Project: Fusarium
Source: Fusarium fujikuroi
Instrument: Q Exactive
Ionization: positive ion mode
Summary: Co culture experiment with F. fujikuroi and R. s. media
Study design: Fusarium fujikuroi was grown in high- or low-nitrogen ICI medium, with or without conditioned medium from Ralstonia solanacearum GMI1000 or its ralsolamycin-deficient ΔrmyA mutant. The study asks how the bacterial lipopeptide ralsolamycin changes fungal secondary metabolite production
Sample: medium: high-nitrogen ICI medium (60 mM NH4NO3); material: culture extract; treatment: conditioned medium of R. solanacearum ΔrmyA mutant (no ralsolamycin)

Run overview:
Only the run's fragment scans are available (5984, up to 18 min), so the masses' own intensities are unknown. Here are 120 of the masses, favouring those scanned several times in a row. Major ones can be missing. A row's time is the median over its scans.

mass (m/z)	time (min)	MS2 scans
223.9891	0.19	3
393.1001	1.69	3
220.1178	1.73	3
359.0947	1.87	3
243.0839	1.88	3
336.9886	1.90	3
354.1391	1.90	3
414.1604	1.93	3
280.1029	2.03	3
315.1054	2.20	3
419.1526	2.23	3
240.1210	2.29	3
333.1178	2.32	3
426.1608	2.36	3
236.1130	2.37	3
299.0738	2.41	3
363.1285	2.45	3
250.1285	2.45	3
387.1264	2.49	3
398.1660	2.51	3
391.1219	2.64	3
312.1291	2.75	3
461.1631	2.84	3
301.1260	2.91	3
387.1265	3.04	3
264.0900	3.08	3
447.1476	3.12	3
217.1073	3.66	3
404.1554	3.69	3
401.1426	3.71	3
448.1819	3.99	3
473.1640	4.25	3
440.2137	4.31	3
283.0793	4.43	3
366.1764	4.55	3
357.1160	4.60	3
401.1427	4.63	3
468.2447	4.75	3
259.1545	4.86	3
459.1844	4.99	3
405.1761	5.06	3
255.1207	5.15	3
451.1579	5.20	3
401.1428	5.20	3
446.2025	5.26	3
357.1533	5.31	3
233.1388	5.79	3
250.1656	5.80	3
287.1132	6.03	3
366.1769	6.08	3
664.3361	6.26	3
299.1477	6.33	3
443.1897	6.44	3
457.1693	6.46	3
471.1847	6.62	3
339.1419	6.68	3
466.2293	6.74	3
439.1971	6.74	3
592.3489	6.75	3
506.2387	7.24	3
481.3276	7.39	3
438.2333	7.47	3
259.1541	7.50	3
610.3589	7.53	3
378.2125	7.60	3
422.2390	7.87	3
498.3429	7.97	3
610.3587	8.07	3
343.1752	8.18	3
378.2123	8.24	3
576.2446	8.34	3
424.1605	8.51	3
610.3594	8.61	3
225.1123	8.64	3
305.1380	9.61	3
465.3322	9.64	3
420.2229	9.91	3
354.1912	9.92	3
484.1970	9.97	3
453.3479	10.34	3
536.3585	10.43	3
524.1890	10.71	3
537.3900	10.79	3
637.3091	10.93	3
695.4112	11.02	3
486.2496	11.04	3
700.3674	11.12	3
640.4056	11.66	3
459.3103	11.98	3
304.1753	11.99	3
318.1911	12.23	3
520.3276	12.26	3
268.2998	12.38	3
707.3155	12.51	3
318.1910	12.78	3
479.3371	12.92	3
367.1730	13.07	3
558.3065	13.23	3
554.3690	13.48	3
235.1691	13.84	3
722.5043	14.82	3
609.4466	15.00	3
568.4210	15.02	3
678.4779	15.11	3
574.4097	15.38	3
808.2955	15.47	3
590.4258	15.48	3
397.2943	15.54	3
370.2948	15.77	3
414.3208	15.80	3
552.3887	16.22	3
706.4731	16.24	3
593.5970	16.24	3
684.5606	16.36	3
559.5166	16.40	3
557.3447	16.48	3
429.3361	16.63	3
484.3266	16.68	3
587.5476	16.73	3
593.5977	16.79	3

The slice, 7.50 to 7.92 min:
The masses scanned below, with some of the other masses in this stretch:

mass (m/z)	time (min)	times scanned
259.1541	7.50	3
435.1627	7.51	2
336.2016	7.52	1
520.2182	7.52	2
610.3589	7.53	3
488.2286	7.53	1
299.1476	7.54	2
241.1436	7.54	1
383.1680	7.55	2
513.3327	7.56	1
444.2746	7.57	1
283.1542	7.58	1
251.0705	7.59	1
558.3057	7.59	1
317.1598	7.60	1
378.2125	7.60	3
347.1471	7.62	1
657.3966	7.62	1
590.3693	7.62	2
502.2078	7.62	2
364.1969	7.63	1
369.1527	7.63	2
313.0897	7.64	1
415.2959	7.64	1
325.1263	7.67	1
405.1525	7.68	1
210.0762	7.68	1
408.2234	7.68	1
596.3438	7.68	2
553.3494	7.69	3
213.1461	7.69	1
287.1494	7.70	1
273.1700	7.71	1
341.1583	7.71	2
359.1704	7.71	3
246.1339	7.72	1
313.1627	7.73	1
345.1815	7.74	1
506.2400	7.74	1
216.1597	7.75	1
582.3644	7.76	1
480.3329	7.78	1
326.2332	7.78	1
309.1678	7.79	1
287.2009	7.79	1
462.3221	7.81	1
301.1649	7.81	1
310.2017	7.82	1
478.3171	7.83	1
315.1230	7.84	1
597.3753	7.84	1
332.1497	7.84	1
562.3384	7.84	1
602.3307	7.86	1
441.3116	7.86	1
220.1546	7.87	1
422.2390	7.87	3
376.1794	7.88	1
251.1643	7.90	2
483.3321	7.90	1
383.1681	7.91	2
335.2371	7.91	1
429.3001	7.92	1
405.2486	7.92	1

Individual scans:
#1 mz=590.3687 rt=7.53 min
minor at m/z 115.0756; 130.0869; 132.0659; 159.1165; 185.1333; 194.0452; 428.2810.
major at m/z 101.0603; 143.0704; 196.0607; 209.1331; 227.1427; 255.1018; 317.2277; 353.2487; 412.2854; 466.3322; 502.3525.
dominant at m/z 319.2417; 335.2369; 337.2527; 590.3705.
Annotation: C33H52NO8+; most likely C33H51NO8 as [M+H]+. No structure assigned. Estimated probability 0.82. Likely class: Steroids and steroid derivatives.
Peak formulas, by exact mass:
- 101.0603 = C5H9O2+
- 115.0756 = C6H11O2+
- 130.0869 = C6H12NO2+
- 132.0659 = C5H10NO3+
- 159.1165 = C12H15+
- 185.1333 = C14H17+
- 194.0452 = C9H8NO4+
- 196.0607 = C9H10NO4+
- 209.1331 = C16H17+
- 227.1427 = C16H19O+
- 255.1018 = C16H15O3+
- 317.2277 = C24H29+
- 319.2417 = C24H31+
- 335.2369 = C24H31O+
- 337.2527 = C24H33O+
- 353.2487 = C24H33O2+
- 412.2854 = C26H38NO3+
- 428.2810 = C26H38NO4+
- 466.3322 = C30H44NO3+
- 590.3705 = precursor

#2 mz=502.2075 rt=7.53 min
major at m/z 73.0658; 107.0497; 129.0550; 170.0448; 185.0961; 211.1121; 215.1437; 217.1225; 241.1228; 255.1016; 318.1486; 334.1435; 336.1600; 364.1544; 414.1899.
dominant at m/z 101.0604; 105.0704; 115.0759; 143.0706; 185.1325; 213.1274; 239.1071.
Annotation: Low-mass fragments fit 105.0704 C8H9+, 101.0604 C5H9O2+, 73.0658 C4H9O+. Candidate ion formulas, none certain: C26H32NO9+ 0.42.

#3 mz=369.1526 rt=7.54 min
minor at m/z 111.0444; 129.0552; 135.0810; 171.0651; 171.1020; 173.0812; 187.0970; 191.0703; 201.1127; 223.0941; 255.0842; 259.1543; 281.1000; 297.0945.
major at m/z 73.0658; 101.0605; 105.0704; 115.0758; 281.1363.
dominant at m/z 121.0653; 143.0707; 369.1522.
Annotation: Low-mass fragments fit 105.0704 C8H9+, 101.0605 C5H9O2+, 73.0658 C4H9O+. Candidate ion formulas, none certain: C16H26NaO8+ 0.13.

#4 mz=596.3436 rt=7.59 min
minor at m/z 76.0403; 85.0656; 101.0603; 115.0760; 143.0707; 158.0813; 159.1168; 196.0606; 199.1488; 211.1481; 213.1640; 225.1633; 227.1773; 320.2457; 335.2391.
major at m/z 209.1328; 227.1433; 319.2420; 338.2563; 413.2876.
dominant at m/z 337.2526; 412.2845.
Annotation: Low-mass fragments fit 159.1168 C12H15+, 85.0656 C5H9O+, 76.0403 C2H6NO2+. Candidate ion formulas, none certain: C31H50NO10+ 0.44.

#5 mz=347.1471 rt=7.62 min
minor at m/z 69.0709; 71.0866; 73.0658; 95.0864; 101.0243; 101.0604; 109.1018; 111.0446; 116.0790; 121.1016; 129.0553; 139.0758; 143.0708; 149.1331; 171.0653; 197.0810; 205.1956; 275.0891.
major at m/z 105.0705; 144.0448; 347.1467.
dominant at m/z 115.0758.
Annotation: Low-mass fragments fit 149.1331 C11H17+, 121.1016 C9H13+, 109.1018 C8H13+, 105.0705 C8H9+, 101.0604 C5H9O2+, 101.0243 C4H5O3+, 95.0864 C7H11+, 73.0658 C4H9O+, 71.0866 C5H11+, 69.0709 C5H9+.

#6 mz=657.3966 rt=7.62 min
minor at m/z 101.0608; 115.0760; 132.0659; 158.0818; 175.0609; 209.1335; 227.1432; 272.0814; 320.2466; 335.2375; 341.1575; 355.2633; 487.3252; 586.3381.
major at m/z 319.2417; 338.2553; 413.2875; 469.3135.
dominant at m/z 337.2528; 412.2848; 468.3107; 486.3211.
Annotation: Best ion formula, uncertain: C33H57N2O11+. This ion alone may not settle the call. Estimated probability 0.60.
Peak formulas, by exact mass:
- 101.0608 = C5H9O2+
- 115.0760 = C6H11O2+
- 132.0659 = C5H10NO3+
- 158.0818 = C7H12NO3+
- 175.0609 = C7H11O5+
- 209.1335 = C16H17+
- 227.1432 = C16H19O+
- 272.0814 = C14H12N2O4+•
- 319.2417 = C24H31+
- 335.2375 = C24H31O+
- 337.2528 = C24H33O+
- 341.1575 = C12H25N2O9+
- 355.2633 = C24H35O2+
- 412.2848 = C23H40O6+•
- 468.3107 = C26H44O7+•
- 486.3211 = C26H46O8+•
- 586.3381 = C33H48NO8+

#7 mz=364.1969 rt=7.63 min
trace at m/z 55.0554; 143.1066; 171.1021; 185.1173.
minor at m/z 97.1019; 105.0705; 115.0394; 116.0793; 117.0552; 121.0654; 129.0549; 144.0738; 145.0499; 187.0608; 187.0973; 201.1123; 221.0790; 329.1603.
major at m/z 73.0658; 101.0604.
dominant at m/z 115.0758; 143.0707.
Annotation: C16H30NO8+; most likely C16H26O8 as [M+NH4]+. No structure assigned. Estimated probability 0.78.
Peak formulas, by exact mass:
- 55.0554 = C4H7+
- 73.0658 = C4H9O+
- 97.1019 = C7H13+
- 101.0604 = C5H9O2+
- 105.0705 = C8H9+
- 115.0394 = C5H7O3+
- 115.0758 = C6H11O2+
- 117.0552 = C5H9O3+
- 121.0654 = C8H9O+
- 129.0549 = C6H9O3+
- 143.1066 = C8H15O2+
- 145.0499 = C6H9O4+
- 171.1021 = C9H15O3+
- 185.1173 = C10H17O3+
- 187.0608 = C8H11O5+
- 187.0973 = C9H15O4+
- 201.1123 = C10H17O4+
- 329.1603 = C16H25O7+ loss of H2O + NH3

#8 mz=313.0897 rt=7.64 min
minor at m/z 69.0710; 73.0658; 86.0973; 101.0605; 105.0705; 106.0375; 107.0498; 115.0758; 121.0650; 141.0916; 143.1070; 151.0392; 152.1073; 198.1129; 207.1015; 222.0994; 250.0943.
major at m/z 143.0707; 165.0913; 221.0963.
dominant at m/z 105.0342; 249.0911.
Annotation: Low-mass fragments fit 107.0498 C7H7O+, 105.0705 C8H9+, 101.0605 C5H9O2+, 86.0973 C5H12N+, 73.0658 C4H9O+, 69.0710 C5H9+.

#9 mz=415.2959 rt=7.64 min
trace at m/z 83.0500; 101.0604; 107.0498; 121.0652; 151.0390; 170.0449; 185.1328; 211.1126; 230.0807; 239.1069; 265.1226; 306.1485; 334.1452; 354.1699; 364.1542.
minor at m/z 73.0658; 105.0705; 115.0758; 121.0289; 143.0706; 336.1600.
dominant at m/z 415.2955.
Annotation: Low-mass fragments fit 107.0498 C7H7O+, 105.0705 C8H9+, 101.0604 C5H9O2+, 83.0500 C5H7O+, 73.0658 C4H9O+. Candidate ion formulas, none certain: C25H39N2O3+ 0.25.

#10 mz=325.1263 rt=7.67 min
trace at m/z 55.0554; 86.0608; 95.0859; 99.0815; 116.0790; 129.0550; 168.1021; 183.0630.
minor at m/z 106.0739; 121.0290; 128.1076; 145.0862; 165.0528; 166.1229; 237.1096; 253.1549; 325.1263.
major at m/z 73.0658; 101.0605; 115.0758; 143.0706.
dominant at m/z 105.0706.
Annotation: C14H22NaO7+; most likely C14H22O7 as [M+Na]+. No structure assigned. Estimated probability 0.83.
Peak formulas, by exact mass:
- 73.0658 = C4H9O+
- 101.0605 = C5H9O2+
- 105.0706 = C8H9+
- 115.0758 = C6H11O2+
- 121.0290 = C7H5O2+
- 129.0550 = C6H9O3+
- 145.0862 = C7H13O3+
- 165.0528 = C7H10NaO3+
- 237.1096 = C11H18NaO4+ loss of C3H4O3
- 325.1263 = precursor

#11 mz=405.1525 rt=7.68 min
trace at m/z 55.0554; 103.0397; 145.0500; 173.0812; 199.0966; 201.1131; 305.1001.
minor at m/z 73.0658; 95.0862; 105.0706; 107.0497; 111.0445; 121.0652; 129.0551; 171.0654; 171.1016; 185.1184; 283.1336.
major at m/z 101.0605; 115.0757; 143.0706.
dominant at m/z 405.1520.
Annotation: Low-mass fragments fit 105.0706 C8H9+, 103.0397 C4H7O3+, 101.0605 C5H9O2+, 95.0862 C7H11+, 73.0658 C4H9O+, 55.0554 C4H7+. Candidate ion formulas, none certain: C21H25O8+ 0.18; C19H26NaO8+ 0.15.

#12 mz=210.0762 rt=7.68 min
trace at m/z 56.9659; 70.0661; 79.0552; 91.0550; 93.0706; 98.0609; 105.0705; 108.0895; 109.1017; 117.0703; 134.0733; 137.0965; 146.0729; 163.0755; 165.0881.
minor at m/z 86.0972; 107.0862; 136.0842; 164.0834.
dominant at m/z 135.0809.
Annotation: Best ion formula, uncertain: C10H12NO4+. Estimated probability 0.56.
Peak formulas, by exact mass:
- 79.0552 = C6H7+
- 107.0862 = C8H11+
- 117.0703 = C9H9+ loss of CH3NO4
- 135.0809 = C9H11O+ loss of CHNO3

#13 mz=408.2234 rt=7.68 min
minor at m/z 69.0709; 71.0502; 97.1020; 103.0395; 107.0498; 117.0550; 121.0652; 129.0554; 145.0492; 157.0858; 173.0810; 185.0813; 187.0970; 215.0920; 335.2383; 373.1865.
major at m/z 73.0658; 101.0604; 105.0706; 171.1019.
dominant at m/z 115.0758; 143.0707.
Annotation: C18H34NO9+; most likely C18H30O9 as [M+NH4]+. No structure assigned. Estimated probability 0.86.
Peak formulas, by exact mass:
- 69.0709 = C5H9+
- 71.0502 = C4H7O+
- 73.0658 = C4H9O+
- 97.1020 = C7H13+
- 101.0604 = C5H9O2+
- 103.0395 = C4H7O3+
- 105.0706 = C8H9+
- 107.0498 = C7H7O+
- 115.0758 = C6H11O2+
- 117.0550 = C5H9O3+
- 121.0652 = C8H9O+
- 129.0554 = C6H9O3+
- 145.0492 = C6H9O4+
- 157.0858 = C8H13O3+
- 171.1019 = C9H15O3+
- 173.0810 = C8H13O4+
- 185.0813 = C9H13O4+
- 187.0970 = C9H15O4+
- 215.0920 = C10H15O5+
- 373.1865 = C18H29O8+ loss of H2O + NH3

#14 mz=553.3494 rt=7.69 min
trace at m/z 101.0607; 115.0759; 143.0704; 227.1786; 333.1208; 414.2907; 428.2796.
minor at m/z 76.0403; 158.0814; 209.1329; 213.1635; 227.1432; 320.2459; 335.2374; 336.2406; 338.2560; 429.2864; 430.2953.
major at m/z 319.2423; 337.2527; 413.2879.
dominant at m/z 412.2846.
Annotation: Best ion formula, uncertain: C29H49N2O8+. Estimated probability 0.56.
Peak formulas, by exact mass:
- 76.0403 = C2H6NO2+
- 101.0607 = C5H9O2+
- 115.0759 = C6H11O2+
- 158.0814 = C7H12NO3+
- 209.1329 = C16H17+
- 213.1635 = C16H21+
- 227.1432 = C16H19O+
- 336.2406 = C16H34NO6+
- 412.2846 = C26H38NO3+
- 428.2796 = C26H38NO4+
- 429.2864 = C23H41O7+
- 430.2953 = C26H40NO4+

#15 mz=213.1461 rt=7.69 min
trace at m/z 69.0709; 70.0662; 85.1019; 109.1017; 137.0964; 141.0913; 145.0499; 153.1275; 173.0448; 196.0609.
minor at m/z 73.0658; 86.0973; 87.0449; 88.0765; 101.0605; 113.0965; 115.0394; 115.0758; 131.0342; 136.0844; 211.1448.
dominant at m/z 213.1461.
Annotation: Low-mass fragments fit 85.1019 C6H13+, 73.0658 C4H9O+.

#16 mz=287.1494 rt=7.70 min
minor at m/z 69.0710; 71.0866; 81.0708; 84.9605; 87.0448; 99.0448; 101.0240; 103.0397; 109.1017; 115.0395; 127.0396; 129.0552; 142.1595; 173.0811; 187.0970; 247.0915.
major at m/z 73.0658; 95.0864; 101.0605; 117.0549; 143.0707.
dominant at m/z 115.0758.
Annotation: Low-mass fragments fit 117.0549 C5H9O3+, 115.0395 C5H7O3+, 109.1017 C8H13+, 103.0397 C4H7O3+, 101.0605 C5H9O2+, 101.0240 C4H5O3+, 99.0448 C5H7O2+, 95.0864 C7H11+, 87.0448 C4H7O2+, 81.0708 C6H9+, 73.0658 C4H9O+, 71.0866 C5H11+, 69.0710 C5H9+.

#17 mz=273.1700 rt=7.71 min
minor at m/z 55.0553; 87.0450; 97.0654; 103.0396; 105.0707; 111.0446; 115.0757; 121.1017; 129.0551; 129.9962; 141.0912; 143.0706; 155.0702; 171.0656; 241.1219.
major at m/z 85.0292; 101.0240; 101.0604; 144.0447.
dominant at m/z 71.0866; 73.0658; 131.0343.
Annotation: Best ion formula, uncertain: C14H25O5+. Estimated probability 0.53.
Peak formulas, by exact mass:
- 55.0553 = C4H7+
- 71.0866 = C5H11+
- 73.0658 = C4H9O+
- 85.0292 = C4H5O2+
- 87.0450 = C4H7O2+
- 97.0654 = C6H9O+
- 101.0240 = C4H5O3+
- 101.0604 = C5H9O2+
- 103.0396 = C4H7O3+
- 105.0707 = C8H9+
- 111.0446 = C6H7O2+
- 115.0757 = C6H11O2+
- 121.1017 = C9H13+
- 129.0551 = C6H9O3+
- 131.0343 = C5H7O4+
- 141.0912 = C8H13O2+
- 155.0702 = C8H11O3+
- 171.0656 = C8H11O4+

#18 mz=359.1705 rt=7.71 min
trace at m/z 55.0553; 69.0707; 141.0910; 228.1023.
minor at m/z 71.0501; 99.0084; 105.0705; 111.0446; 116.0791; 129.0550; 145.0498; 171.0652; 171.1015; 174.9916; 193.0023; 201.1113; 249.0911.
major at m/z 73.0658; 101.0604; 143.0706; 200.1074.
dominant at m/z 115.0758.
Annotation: Low-mass fragments fit 105.0705 C8H9+, 101.0604 C5H9O2+, 99.0084 C4H3O3+, 73.0658 C4H9O+, 71.0501 C4H7O+. Candidate ion formulas, none certain: C18H23N4O4+ 0.23.

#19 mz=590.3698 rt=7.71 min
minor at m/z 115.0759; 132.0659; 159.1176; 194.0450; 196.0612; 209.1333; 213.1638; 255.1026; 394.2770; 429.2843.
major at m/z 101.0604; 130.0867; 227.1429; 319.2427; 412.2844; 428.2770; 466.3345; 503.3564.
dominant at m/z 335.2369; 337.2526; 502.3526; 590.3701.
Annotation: C33H52NO8+; most likely C33H51NO8 as [M+H]+. No structure assigned. Estimated probability 0.83.
Peak formulas, by exact mass:
- 101.0604 = C5H9O2+
- 115.0759 = C6H11O2+
- 130.0867 = C6H12NO2+
- 132.0659 = C5H10NO3+
- 159.1176 = C12H15+
- 194.0450 = C9H8NO4+
- 196.0612 = C9H10NO4+
- 209.1333 = C16H17+
- 213.1638 = C16H21+
- 227.1429 = C16H19O+
- 255.1026 = C16H15O3+
- 319.2427 = C24H31+
- 335.2369 = C24H31O+
- 337.2526 = C24H33O+
- 394.2770 = C26H36NO2+
- 412.2844 = C26H38NO3+
- 428.2770 = C23H40O7+•
- 429.2843 = C23H41O7+
- 466.3345 = C30H44NO3+
- 502.3526 = C30H48NO5+ loss of C3H4O3
- 590.3701 = precursor

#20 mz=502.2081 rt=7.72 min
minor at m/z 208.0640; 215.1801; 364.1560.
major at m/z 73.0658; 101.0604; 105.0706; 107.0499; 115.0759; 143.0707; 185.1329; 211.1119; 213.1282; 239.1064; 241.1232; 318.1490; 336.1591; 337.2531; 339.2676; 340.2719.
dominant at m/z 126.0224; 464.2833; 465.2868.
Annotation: Low-mass fragments fit 107.0499 C7H7O+, 105.0706 C8H9+, 101.0604 C5H9O2+, 73.0658 C4H9O+.

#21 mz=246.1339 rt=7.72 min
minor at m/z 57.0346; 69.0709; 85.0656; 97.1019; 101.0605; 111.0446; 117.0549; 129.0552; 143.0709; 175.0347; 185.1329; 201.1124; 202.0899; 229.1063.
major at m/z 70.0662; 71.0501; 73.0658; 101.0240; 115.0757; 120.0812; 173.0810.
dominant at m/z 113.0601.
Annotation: Best ion formula, uncertain: C11H20NO5+. Estimated probability 0.84.
Peak formulas, by exact mass:
- 57.0346 = C3H5O+
- 69.0709 = C5H9+
- 70.0662 = C4H8N+
- 71.0501 = C4H7O+
- 73.0658 = C4H9O+
- 85.0656 = C5H9O+
- 97.1019 = C7H13+
- 101.0240 = C4H5O3+
- 101.0605 = C5H9O2+
- 111.0446 = C6H7O2+
- 113.0601 = C6H9O2+
- 115.0757 = C6H11O2+
- 117.0549 = C5H9O3+
- 120.0812 = C8H10N+
- 129.0552 = C6H9O3+
- 173.0810 = C8H13O4+ loss of C3H7NO
- 201.1124 = C10H17O4+ loss of CH3NO

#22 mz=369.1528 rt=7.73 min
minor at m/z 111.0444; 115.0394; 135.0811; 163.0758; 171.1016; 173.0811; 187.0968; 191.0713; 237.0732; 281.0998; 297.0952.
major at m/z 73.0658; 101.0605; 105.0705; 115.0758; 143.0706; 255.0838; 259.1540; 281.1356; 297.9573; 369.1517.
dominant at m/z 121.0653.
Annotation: Low-mass fragments fit 115.0394 C5H7O3+, 105.0705 C8H9+, 101.0605 C5H9O2+, 73.0658 C4H9O+.

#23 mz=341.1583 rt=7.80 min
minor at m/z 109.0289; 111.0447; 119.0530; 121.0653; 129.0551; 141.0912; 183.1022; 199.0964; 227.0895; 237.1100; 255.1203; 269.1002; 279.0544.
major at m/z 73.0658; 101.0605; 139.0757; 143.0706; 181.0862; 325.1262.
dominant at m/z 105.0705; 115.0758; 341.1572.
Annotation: Low-mass fragments fit 105.0705 C8H9+, 101.0605 C5H9O2+, 73.0658 C4H9O+.

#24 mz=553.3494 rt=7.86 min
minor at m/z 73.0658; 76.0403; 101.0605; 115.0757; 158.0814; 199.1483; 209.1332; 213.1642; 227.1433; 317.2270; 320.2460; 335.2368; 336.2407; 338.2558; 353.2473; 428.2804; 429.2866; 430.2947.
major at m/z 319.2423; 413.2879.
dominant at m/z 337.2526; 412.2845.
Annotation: Best ion formula, uncertain: C29H49N2O8+.

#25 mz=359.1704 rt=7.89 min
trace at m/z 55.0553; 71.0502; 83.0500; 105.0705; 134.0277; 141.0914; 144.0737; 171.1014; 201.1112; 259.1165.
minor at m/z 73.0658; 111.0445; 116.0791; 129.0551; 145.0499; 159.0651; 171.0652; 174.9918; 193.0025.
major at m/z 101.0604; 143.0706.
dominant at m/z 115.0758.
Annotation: Low-mass fragments fit 101.0604 C5H9O2+, 73.0658 C4H9O+.

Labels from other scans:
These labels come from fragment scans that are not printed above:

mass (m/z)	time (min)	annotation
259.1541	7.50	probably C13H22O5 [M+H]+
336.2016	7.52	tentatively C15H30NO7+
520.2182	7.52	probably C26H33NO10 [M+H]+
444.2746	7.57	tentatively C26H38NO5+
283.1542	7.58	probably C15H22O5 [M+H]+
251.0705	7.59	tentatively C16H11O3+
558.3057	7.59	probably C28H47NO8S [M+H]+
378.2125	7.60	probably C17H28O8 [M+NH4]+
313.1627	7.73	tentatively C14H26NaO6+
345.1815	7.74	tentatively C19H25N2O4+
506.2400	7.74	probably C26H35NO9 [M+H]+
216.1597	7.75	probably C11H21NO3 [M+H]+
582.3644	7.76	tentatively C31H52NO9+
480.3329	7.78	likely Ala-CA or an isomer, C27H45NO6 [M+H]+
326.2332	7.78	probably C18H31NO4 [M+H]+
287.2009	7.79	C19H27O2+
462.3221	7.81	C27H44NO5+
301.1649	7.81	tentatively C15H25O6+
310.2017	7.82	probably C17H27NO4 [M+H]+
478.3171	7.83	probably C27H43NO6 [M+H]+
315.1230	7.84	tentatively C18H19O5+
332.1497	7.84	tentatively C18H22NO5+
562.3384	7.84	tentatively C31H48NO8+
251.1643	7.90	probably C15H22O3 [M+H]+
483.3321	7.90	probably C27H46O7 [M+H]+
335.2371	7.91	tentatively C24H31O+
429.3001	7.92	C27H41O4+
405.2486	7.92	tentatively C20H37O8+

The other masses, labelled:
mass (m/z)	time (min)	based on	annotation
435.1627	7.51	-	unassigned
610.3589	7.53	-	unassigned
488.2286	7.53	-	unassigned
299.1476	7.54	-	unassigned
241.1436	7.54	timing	probably [M+H-H2O]+ of the molecule that gives 259.1541 (C13H22O5)
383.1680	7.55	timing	probably [M+Na]+ of the molecule that gives 378.2125 (C17H28O8)
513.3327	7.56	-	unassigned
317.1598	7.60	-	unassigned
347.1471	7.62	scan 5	unassigned
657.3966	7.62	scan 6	tentatively C33H57N2O11+
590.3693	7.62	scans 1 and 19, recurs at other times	probably C33H51NO8 [M+H]+ (perhaps background, or a peak's tail)
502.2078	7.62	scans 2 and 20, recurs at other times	unassigned (perhaps background, or a peak's tail)
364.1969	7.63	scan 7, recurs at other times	probably C16H26O8 [M+NH4]+ (perhaps background, or a peak's tail)
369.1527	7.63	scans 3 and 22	unassigned
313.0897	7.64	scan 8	unassigned
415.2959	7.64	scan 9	unassigned
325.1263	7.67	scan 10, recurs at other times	probably C14H22O7 [M+Na]+ (perhaps background, or a peak's tail)
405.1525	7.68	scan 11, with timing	probably [M+2Na-H]+ of the molecule that gives 378.2125 (C17H28O8)
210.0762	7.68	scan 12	tentatively C10H12NO4+
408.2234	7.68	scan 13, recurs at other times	probably C18H30O9 [M+NH4]+ (perhaps background, or a peak's tail)
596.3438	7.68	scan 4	unassigned
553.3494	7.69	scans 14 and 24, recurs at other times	tentatively C29H49N2O8+ (perhaps background, or a peak's tail)
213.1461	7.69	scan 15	unassigned
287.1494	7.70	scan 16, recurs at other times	unassigned (perhaps background, or a peak's tail)
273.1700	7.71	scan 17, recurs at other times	tentatively C14H25O5+ (perhaps background, or a peak's tail)
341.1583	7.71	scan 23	unassigned
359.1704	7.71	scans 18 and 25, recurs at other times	unassigned (perhaps background, or a peak's tail)
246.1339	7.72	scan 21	tentatively C11H20NO5+
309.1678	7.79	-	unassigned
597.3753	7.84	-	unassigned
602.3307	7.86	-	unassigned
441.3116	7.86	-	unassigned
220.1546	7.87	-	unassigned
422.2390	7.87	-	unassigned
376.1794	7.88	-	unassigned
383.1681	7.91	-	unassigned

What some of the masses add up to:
- At 7.50 min, 2 masses probably come from one molecule, C13H22O5: 259.1541 [M+H]+ and 241.1436 [M+H-H2O]+.
- At 7.60 min, 3 masses probably come from one molecule, C17H28O8: 378.2125 [M+NH4]+, 383.1680 [M+Na]+ and 405.1525 [M+2Na-H]+.